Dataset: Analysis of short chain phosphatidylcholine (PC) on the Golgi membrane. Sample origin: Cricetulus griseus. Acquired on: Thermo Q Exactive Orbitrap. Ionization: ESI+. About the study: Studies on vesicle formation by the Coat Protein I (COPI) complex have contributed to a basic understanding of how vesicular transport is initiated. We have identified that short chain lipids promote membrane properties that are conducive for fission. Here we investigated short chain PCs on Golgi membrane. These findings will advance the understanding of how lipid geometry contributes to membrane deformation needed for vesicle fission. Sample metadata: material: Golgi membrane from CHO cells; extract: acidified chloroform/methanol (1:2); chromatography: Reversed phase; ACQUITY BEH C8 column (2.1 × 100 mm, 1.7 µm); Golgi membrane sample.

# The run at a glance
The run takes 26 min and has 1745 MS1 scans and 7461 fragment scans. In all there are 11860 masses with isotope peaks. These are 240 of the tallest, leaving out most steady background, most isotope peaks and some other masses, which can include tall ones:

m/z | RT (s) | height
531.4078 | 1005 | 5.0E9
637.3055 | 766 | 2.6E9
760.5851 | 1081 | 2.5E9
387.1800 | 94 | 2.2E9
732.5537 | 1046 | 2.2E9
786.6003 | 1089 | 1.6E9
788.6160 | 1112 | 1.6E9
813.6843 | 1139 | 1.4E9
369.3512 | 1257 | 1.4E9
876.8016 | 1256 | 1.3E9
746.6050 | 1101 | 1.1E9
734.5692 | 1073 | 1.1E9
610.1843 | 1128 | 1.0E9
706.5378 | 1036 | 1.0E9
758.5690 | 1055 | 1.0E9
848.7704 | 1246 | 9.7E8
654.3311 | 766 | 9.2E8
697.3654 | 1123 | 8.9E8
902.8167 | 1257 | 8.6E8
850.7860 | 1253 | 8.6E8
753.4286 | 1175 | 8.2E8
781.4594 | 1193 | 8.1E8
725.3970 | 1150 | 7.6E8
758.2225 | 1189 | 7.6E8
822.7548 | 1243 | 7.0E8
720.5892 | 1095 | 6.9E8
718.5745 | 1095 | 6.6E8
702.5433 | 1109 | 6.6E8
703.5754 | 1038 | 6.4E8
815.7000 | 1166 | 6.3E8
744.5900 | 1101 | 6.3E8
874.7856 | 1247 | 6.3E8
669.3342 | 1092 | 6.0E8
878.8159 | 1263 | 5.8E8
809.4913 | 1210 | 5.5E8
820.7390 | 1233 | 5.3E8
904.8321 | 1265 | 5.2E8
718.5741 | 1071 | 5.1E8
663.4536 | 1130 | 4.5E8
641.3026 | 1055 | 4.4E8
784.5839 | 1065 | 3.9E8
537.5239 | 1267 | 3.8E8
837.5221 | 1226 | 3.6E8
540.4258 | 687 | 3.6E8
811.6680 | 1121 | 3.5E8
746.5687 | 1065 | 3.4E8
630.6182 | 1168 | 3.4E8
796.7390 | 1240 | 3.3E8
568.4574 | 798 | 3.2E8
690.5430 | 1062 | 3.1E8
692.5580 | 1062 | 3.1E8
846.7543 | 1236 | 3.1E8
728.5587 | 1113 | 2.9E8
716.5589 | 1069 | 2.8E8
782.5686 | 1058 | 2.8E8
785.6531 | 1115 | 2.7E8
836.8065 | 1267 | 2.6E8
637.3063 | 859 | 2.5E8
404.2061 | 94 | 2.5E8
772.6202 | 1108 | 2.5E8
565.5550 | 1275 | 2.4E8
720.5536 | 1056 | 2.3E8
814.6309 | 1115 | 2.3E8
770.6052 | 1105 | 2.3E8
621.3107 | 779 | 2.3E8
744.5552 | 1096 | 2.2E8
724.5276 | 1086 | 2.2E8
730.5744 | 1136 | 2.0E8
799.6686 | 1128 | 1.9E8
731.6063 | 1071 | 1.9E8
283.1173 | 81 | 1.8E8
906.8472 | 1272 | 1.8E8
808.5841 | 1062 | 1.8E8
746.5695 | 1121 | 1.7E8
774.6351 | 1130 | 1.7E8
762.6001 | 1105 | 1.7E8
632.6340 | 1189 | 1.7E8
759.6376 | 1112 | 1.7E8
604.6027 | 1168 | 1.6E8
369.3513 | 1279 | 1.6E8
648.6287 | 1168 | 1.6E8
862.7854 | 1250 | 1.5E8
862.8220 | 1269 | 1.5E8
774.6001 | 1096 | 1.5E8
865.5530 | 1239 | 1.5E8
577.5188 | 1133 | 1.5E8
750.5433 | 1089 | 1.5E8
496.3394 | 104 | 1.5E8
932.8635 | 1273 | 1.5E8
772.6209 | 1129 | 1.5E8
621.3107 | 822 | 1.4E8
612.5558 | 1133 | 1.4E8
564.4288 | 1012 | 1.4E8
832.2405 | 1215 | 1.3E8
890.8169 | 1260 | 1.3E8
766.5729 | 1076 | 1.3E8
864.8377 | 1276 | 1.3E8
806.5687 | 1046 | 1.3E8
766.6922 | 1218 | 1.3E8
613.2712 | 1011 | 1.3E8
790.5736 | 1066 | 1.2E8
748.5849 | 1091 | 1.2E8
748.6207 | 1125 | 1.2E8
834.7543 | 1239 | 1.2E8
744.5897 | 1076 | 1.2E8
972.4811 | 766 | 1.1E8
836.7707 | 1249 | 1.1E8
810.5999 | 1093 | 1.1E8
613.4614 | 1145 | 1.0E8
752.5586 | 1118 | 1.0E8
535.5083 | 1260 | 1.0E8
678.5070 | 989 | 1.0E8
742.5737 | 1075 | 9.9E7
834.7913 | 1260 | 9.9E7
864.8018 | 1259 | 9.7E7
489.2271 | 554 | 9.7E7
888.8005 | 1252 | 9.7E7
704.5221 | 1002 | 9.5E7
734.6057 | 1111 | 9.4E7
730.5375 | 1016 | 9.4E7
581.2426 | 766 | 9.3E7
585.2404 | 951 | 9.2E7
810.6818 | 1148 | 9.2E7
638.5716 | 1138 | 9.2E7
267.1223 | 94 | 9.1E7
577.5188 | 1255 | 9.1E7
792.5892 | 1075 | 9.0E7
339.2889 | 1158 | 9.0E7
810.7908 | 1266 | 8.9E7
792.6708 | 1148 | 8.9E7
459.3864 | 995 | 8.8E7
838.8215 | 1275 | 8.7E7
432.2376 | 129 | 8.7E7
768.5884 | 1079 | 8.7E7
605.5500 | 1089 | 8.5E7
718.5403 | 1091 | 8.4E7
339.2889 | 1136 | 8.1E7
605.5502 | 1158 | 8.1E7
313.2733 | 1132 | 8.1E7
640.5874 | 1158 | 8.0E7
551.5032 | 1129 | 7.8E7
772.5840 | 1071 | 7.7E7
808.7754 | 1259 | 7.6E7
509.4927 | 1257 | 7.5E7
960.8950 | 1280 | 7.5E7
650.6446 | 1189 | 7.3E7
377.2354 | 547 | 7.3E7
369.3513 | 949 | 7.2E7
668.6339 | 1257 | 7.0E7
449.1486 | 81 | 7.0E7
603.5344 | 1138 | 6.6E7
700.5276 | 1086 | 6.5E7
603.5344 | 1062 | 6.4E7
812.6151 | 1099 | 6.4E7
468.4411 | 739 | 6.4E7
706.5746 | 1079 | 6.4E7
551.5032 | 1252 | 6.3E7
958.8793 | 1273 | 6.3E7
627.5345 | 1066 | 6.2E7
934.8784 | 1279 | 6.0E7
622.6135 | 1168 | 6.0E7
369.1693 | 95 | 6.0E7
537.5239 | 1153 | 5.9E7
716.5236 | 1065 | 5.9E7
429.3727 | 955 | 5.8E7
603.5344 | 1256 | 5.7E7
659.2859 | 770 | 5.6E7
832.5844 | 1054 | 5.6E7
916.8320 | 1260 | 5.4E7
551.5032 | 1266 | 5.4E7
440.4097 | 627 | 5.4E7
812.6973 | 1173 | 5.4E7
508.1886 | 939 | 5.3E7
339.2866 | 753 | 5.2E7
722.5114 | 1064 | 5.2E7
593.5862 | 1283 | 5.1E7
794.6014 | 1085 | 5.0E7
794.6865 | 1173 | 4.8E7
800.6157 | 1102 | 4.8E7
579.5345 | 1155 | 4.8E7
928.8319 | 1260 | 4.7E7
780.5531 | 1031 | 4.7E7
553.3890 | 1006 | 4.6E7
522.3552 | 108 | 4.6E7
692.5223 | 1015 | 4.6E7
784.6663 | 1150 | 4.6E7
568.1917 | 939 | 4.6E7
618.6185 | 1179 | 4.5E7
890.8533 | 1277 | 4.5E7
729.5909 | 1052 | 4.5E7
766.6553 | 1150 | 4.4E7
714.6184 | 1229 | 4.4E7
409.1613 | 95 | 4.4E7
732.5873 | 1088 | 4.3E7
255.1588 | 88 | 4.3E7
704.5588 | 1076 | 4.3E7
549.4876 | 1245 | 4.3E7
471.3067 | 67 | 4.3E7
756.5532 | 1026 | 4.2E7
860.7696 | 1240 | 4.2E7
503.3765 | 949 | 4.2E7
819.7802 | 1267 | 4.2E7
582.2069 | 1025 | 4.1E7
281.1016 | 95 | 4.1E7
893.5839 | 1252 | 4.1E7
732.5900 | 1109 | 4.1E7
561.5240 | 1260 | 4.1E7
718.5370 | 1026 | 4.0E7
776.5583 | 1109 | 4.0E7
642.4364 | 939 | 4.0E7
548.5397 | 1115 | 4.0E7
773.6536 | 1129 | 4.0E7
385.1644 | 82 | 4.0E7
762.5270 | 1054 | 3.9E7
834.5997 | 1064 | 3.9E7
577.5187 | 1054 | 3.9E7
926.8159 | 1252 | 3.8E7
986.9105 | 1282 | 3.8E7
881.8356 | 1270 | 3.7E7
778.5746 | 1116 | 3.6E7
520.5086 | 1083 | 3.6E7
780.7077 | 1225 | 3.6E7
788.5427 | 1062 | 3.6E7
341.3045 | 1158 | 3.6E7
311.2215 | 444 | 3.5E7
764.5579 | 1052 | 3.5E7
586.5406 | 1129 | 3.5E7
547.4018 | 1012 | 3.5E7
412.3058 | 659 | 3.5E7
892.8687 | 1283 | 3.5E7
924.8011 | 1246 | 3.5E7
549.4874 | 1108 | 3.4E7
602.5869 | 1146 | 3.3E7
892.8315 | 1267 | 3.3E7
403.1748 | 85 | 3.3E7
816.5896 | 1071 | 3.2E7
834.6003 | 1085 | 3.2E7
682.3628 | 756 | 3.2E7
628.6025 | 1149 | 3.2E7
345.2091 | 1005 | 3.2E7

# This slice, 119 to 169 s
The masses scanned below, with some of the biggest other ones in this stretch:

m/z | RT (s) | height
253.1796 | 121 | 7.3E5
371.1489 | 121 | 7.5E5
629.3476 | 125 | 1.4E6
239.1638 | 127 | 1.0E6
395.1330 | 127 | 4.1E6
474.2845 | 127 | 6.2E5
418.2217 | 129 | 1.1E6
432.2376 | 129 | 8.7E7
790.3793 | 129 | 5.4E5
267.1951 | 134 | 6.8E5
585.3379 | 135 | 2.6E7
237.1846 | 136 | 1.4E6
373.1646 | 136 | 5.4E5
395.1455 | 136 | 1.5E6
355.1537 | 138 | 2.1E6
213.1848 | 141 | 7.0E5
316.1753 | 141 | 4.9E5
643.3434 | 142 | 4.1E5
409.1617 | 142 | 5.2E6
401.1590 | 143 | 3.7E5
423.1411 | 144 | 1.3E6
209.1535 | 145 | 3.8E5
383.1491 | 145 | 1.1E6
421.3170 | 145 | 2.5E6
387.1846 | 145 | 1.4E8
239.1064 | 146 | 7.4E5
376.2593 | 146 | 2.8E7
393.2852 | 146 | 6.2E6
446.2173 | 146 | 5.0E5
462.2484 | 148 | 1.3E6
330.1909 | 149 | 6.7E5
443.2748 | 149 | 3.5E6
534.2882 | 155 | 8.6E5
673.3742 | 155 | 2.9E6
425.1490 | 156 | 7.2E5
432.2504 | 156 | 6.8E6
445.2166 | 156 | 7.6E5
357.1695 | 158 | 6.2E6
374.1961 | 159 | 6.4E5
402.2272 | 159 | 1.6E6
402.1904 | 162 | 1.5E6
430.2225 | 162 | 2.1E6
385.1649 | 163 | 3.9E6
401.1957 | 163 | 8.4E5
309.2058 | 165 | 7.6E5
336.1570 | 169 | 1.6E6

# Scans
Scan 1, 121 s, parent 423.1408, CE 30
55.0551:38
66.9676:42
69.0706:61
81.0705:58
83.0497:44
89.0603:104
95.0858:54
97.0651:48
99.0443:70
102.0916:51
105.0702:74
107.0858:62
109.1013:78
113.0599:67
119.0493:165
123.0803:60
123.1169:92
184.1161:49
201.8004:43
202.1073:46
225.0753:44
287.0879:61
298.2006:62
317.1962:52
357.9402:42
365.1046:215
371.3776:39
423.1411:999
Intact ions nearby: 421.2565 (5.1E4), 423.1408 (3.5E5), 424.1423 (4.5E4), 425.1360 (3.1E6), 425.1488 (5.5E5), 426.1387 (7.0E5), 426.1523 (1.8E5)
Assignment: Small ions: 123.0803 C8H11O+, 113.0599 C6H9O2+, 109.1013 C8H13+, 107.0858 C8H11+, 105.0702 C8H9+, 102.0916 C5H12NO+, 99.0443 C5H7O2+, 97.0651 C6H9O+, 95.0858 C7H11+, 89.0603 C4H9O2+, 83.0497 C5H7O+, 81.0705 C6H9+.

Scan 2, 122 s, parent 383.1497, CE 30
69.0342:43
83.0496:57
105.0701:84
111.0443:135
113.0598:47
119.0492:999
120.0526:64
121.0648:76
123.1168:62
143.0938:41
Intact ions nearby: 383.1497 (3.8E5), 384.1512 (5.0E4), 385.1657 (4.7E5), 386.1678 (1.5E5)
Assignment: Likely formula C22H22O6 ([M+H]+, ion C22H23O6+). (p = 0.88).
Structure candidates, most likely first:
Cc1ccc(C(=O)OC2COC3C(OC(=O)c4ccc(C)cc4)COC23)cc1 as [M+H]+ (0.24)
Cc1ccc(C(=O)OC2OC3COC(c4ccc(C)cc4)OC3C(O)C2O)cc1 as [M+H-H2O]+ (0.04)
Cc1ccccc1C(=O)OC1COC2C(OC(=O)c3ccccc3C)COC12 as [M+H]+ (0.04)
Cc1ccc(C(=O)OC2COC3C2OC2OC(c4ccc(C)cc4)OC23)cc1 as [M+H]+ (in silico) (0.03)
something else (0.65)
Annotated peaks:
m/z 69.0342 C4H5O+
m/z 83.0496 C5H7O+
m/z 105.0701 C8H9+
m/z 111.0443 C6H7O2+
m/z 113.0598 C6H9O2+
m/z 119.0492 C8H7O+
m/z 121.0648 C8H9O+

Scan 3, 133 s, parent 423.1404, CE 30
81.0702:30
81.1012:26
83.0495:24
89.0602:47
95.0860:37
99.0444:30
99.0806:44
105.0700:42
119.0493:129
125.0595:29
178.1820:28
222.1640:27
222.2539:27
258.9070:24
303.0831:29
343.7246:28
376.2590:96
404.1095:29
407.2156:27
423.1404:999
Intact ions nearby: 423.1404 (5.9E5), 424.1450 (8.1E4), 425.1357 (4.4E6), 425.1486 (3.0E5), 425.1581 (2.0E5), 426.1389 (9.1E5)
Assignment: Likely formula C22H24O7 ([M+Na]+, ion C22H24NaO7+). Another ion of the same compound would help confirm this. (p = 0.76).
Annotated peaks:
m/z 81.0702 C6H9+
m/z 83.0495 C5H7O+
m/z 89.0602 C4H9O2+
m/z 95.0860 C7H11+
m/z 99.0444 C5H7O2+
m/z 99.0806 C6H11O+
m/z 105.0700 C8H9+
m/z 119.0493 C8H7O+
m/z 125.0595 C7H9O2+
m/z 423.1404 precursor

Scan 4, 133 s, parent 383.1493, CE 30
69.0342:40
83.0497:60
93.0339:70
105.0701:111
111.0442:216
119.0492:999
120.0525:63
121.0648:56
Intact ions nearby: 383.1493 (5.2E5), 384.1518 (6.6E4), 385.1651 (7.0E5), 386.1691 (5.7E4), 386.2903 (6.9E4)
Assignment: Likely formula C22H22O6 ([M+H]+, ion C22H23O6+). (p = 0.89).
Structure candidates, most likely first:
Cc1ccc(C(=O)OC2COC3C(OC(=O)c4ccc(C)cc4)COC23)cc1 as [M+H]+ (0.24)
Cc1ccc(C(=O)OC2OC3COC(c4ccc(C)cc4)OC3C(O)C2O)cc1 as [M+H-H2O]+ (0.04)
Cc1ccccc1C(=O)OC1COC2C(OC(=O)c3ccccc3C)COC12 as [M+H]+ (0.04)
Cc1ccc(C(=O)OC2COC3C2OC2OC(c4ccc(C)cc4)OC23)cc1 as [M+H]+ (in silico) (0.03)
something else (0.65)
Annotated peaks:
m/z 69.0342 C4H5O+
m/z 83.0497 C5H7O+
m/z 93.0339 C6H5O+
m/z 105.0701 C8H9+
m/z 111.0442 C6H7O2+
m/z 119.0492 C8H7O+
m/z 121.0648 C8H9O+

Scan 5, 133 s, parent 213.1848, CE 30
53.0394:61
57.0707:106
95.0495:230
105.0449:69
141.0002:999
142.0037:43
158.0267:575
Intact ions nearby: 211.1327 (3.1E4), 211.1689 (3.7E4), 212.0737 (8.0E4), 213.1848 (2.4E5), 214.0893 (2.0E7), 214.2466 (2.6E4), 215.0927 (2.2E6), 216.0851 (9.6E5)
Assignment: Tentative composition C13H25O2+. The call may need more than this one scan. Some main peaks are unassigned, so the spectrum may be mixed.

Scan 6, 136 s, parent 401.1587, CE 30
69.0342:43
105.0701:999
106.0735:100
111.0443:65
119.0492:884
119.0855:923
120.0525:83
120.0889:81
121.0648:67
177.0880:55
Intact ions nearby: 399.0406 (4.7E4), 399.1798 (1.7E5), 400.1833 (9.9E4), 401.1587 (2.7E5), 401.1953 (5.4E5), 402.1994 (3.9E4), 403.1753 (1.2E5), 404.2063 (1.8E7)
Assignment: Likely formula C22H24O7 ([M+H]+, ion C22H25O7+). (p = 0.74) The spectrum may be mixed.
Structure candidates for C22H24O7 [M+H]+, most likely first:
Cc1ccc(C(=O)OC2OC3COC(c4ccc(C)cc4)OC3C(O)C2O)cc1 (0.07)
Cc1ccc(C2OC3COC(c4ccc(C=O)cc4)OC3C(C(O)CO)O2)cc1 (in silico) (0.06)
something else (0.87)
Annotated peaks:
m/z 69.0342 C4H5O+
m/z 105.0701 C8H9+
m/z 111.0443 C6H7O2+
m/z 119.0492 C8H7O+
m/z 119.0855 C9H11+
m/z 121.0648 C8H9O+

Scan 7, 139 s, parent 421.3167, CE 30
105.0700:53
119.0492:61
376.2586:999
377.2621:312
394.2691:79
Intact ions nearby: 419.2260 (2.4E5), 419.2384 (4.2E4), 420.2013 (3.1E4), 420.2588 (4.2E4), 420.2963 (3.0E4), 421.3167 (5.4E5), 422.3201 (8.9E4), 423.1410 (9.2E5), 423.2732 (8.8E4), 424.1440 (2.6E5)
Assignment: Tentative composition C23H41N4O3+.

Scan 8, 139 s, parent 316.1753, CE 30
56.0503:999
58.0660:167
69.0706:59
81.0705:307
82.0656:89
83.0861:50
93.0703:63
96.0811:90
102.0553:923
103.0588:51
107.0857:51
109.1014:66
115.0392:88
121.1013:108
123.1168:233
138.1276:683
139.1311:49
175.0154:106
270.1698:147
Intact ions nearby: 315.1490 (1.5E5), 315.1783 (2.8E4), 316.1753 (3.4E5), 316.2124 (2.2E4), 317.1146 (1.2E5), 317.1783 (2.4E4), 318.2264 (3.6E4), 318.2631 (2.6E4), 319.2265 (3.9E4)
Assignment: Likely formula C15H25NO6 ([M+H]+, ion C15H26NO6+). (p = 0.92).
Annotated peaks:
m/z 56.0503 C3H6N+
m/z 58.0660 C3H8N+
m/z 69.0706 C5H9+
m/z 81.0705 C6H9+
m/z 82.0656 C5H8N+
m/z 83.0861 C6H11+
m/z 93.0703 C7H9+
m/z 96.0811 C6H10N+
m/z 102.0553 C4H8NO2+
m/z 107.0857 C8H11+
m/z 109.1014 C8H13+
m/z 115.0392 C5H7O3+
m/z 121.1013 C9H13+
m/z 138.1276 C9H16N+
m/z 270.1698 C14H24NO4+

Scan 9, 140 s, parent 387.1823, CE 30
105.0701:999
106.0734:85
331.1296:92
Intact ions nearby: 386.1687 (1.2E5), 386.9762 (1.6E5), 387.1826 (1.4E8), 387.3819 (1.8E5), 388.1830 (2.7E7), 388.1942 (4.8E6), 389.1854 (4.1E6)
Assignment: Small ions: 105.0701 C8H9+. Formula candidates: C20H24FN4O3+ 0.10; C18H28N4NaO2S+ 0.09.

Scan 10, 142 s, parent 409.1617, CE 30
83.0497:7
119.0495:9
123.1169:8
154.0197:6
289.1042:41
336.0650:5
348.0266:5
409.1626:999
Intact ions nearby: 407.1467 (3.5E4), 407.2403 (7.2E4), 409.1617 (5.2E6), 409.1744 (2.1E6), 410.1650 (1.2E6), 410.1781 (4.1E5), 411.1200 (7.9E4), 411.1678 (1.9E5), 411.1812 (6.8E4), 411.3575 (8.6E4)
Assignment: Tentative composition C22H26NaO6+. (p = 0.81).
Structure candidates for C22H26O6 [M+Na]+, most likely first:
Cc1ccc(C2OC3COC(c4ccc(C)cc4)OC3C(C(O)CO)O2)cc1 (0.20)
something else (0.80)
Annotated peaks:
m/z 83.0497 C5H7O+
m/z 119.0495 C8H7O+
m/z 289.1042 C14H18NaO5+
m/z 409.1626 precursor

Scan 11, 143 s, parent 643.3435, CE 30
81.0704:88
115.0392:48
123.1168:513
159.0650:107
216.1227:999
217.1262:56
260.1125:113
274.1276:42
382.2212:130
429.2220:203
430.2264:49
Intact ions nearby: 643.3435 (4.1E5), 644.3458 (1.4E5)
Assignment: Small ions: 81.0704 C6H9+.

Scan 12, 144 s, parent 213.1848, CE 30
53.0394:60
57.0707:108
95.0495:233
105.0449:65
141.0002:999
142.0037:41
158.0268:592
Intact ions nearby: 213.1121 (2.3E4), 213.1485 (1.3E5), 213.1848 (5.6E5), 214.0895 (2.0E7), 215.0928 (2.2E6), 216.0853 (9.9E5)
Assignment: Likely formula C13H24O2 ([M+H]+, ion C13H25O2+). Some main peaks are unassigned, so the spectrum may be mixed.

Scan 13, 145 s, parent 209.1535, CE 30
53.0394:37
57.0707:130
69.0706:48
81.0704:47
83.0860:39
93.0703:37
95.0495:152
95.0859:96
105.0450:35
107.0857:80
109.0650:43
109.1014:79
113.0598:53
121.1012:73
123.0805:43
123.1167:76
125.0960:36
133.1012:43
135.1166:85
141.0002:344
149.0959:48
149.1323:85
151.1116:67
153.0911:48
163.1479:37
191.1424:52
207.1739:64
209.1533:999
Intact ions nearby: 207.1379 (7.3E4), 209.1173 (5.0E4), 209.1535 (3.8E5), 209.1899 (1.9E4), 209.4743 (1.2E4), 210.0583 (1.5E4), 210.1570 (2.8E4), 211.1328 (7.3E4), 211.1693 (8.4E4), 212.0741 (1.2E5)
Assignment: Likely formula C13H20O2 ([M+H]+, ion C13H21O2+). (p = 0.84).
Annotated peaks:
m/z 53.0394 C4H5+
m/z 57.0707 C4H9+
m/z 69.0706 C5H9+
m/z 81.0704 C6H9+
m/z 83.0860 C6H11+
m/z 93.0703 C7H9+
m/z 95.0495 C6H7O+
m/z 95.0859 C7H11+
m/z 107.0857 C8H11+
m/z 109.0650 C7H9O+
m/z 109.1014 C8H13+
m/z 113.0598 C6H9O2+
m/z 121.1012 C9H13+
m/z 123.0805 C8H11O+
m/z 125.0960 C8H13O+
m/z 133.1012 C10H13+
m/z 135.1166 C10H15+
m/z 149.0959 C10H13O+
m/z 149.1323 C11H17+
m/z 151.1116 C10H15O+
m/z 153.0911 C9H13O2+
m/z 163.1479 C12H19+
m/z 209.1533 precursor

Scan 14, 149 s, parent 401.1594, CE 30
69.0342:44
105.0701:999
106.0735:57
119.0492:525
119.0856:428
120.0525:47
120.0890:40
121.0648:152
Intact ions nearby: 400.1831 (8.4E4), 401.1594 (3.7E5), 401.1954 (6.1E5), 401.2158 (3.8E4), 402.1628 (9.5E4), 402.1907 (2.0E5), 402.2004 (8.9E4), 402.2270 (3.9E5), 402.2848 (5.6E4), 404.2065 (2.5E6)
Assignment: Likely formula C22H24O7 ([M+H]+, ion C22H25O7+). (p = 0.77) The spectrum may be mixed.
Structure candidates for C22H24O7 [M+H]+, most likely first:
Cc1ccc(C(=O)OC2OC3COC(c4ccc(C)cc4)OC3C(O)C2O)cc1 (0.07)
Cc1ccc(C2OC3COC(c4ccc(C=O)cc4)OC3C(C(O)CO)O2)cc1 (in silico) (0.06)
something else (0.87)
Annotated peaks:
m/z 69.0342 C4H5O+
m/z 105.0701 C8H9+
m/z 119.0492 C8H7O+
m/z 119.0856 C9H11+
m/z 121.0648 C8H9O+

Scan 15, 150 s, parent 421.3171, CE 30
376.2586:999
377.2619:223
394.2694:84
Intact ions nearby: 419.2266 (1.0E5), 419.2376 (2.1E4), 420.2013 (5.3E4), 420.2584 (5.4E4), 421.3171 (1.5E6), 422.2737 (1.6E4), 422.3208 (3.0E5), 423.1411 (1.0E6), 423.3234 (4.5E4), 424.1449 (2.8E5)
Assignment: Tentative composition C23H41N4O3+.

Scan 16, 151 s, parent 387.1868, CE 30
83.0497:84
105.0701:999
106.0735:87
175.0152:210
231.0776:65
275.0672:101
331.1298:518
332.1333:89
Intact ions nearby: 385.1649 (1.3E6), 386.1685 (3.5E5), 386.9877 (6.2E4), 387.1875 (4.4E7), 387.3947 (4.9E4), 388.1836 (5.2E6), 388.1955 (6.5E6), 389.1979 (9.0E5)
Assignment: Small ions: 105.0701 C8H9+, 83.0497 C5H7O+.

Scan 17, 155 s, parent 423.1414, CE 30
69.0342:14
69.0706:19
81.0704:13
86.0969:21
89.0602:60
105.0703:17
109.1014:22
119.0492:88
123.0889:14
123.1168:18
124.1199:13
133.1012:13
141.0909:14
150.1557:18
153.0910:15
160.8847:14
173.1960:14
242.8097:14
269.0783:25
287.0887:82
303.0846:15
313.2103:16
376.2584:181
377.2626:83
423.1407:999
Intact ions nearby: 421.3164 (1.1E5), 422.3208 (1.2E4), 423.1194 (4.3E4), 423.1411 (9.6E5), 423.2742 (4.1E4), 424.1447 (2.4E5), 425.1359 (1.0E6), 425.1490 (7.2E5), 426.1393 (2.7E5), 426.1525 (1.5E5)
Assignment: Small ions: 133.1012 C10H13+, 109.1014 C8H13+, 105.0703 C8H9+, 89.0602 C4H9O2+, 86.0969 C5H12N+, 81.0704 C6H9+, 69.0706 C5H9+, 69.0342 C4H5O+.

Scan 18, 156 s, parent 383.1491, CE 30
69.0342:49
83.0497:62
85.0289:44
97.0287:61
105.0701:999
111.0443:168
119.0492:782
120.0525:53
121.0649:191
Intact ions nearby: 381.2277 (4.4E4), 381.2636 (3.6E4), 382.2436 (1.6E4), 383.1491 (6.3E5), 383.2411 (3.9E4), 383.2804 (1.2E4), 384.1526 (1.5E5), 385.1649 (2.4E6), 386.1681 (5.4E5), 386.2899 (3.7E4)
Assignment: Likely formula C22H22O6 ([M+H]+, ion C22H23O6+). (p = 0.86).
Structure candidates, most likely first:
Cc1ccc(C(=O)OC2COC3C(OC(=O)c4ccc(C)cc4)COC23)cc1 as [M+H]+ (0.23)
Cc1ccc(C(=O)OC2OC3COC(c4ccc(C)cc4)OC3C(O)C2O)cc1 as [M+H-H2O]+ (0.04)
Cc1ccccc1C(=O)OC1COC2C(OC(=O)c3ccccc3C)COC12 as [M+H]+ (0.04)
Cc1ccc(C(=O)OC2COC3C2OC2OC(c4ccc(C)cc4)OC23)cc1 as [M+H]+ (in silico) (0.03)
something else (0.66)
Annotated peaks:
m/z 69.0342 C4H5O+
m/z 83.0497 C5H7O+
m/z 85.0289 C4H5O2+
m/z 97.0287 C5H5O2+
m/z 105.0701 C8H9+
m/z 111.0443 C6H7O2+
m/z 119.0492 C8H7O+
m/z 121.0649 C8H9O+

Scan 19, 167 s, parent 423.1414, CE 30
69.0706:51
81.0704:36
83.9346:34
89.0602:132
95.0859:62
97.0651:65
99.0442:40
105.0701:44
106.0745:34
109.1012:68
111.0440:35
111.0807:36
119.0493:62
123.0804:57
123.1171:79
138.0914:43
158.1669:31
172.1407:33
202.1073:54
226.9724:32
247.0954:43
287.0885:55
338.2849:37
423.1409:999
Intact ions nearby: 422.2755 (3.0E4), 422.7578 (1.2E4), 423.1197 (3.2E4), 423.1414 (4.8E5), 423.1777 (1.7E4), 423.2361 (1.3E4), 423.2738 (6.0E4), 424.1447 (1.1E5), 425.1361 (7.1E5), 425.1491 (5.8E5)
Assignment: Tentative composition C22H24NaO7+. (p = 0.61).
Annotated peaks:
m/z 69.0706 C5H9+
m/z 81.0704 C6H9+
m/z 89.0602 C4H9O2+
m/z 95.0859 C7H11+
m/z 97.0651 C6H9O+
m/z 99.0442 C5H7O2+
m/z 105.0701 C8H9+
m/z 109.1012 C8H13+
m/z 111.0440 C6H7O2+
m/z 111.0807 C7H11O+
m/z 119.0493 C8H7O+
m/z 123.0804 C8H11O+
m/z 247.0954 C12H16NaO4+
m/z 287.0885 C14H16NaO5+
m/z 423.1409 precursor

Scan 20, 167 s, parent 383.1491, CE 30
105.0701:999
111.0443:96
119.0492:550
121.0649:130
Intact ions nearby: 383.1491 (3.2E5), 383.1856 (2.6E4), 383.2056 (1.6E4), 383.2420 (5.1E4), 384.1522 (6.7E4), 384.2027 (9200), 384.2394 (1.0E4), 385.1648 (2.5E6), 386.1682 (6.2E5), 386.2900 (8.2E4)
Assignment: Ion formula C22H23O6+; adduct and structure open. (p = 0.98).
Annotated peaks:
m/z 105.0701 C8H9+
m/z 111.0443 C6H7O2+
m/z 119.0492 C8H7O+
m/z 121.0649 C8H9O+

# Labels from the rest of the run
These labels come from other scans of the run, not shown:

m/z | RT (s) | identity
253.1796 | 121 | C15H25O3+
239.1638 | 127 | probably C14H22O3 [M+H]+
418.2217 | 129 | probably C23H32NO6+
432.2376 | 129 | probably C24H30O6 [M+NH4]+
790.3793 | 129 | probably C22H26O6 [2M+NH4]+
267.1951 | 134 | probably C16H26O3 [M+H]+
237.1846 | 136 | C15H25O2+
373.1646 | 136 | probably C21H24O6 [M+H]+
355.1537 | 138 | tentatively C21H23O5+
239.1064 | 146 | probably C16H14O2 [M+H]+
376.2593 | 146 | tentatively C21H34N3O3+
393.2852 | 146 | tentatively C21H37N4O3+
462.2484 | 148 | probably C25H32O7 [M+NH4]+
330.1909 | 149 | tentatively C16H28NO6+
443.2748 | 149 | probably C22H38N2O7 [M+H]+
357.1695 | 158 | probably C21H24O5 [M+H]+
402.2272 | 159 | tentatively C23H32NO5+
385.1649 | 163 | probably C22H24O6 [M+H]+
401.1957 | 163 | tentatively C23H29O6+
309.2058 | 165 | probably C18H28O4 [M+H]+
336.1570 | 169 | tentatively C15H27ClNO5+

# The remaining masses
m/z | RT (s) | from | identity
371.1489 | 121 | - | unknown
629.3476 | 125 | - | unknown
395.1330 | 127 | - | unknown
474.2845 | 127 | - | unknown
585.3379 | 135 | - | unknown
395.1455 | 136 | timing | probably [M+Na]+ of the molecule that gives 373.1646 (C21H24O6)
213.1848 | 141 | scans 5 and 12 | probably C13H24O2 [M+H]+ (the spectrum may be mixed)
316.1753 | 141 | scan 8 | probably C15H25NO6 [M+H]+
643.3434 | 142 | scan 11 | unknown
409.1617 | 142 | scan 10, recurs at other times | tentatively C22H26NaO6+ (perhaps background, or a peak's tail)
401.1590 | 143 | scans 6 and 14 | probably C22H24O7 [M+H]+ (the spectrum may be mixed)
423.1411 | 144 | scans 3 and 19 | probably C22H24O7 [M+Na]+
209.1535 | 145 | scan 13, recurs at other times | probably C13H20O2 [M+H]+ (perhaps background, or a peak's tail)
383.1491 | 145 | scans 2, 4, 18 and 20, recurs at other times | probably C22H22O6 [M+H]+ (perhaps background, or a peak's tail)
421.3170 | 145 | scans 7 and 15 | tentatively C23H41N4O3+
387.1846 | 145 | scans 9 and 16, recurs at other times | unknown (perhaps background, or a peak's tail)
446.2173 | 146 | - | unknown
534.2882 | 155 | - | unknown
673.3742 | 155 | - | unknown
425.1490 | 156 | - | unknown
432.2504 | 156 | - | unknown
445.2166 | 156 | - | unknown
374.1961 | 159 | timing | probably [M+NH4]+ of the molecule that gives 357.1695 (C21H24O5)
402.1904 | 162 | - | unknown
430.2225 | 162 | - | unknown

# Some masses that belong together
- At 136 s, 2 masses probably come from one molecule, C21H24O6: 373.1646 [M+H]+ and 395.1455 [M+Na]+.
- At 158 s, 2 masses probably come from one molecule, C21H24O5: 357.1695 [M+H]+ and 374.1961 [M+NH4]+.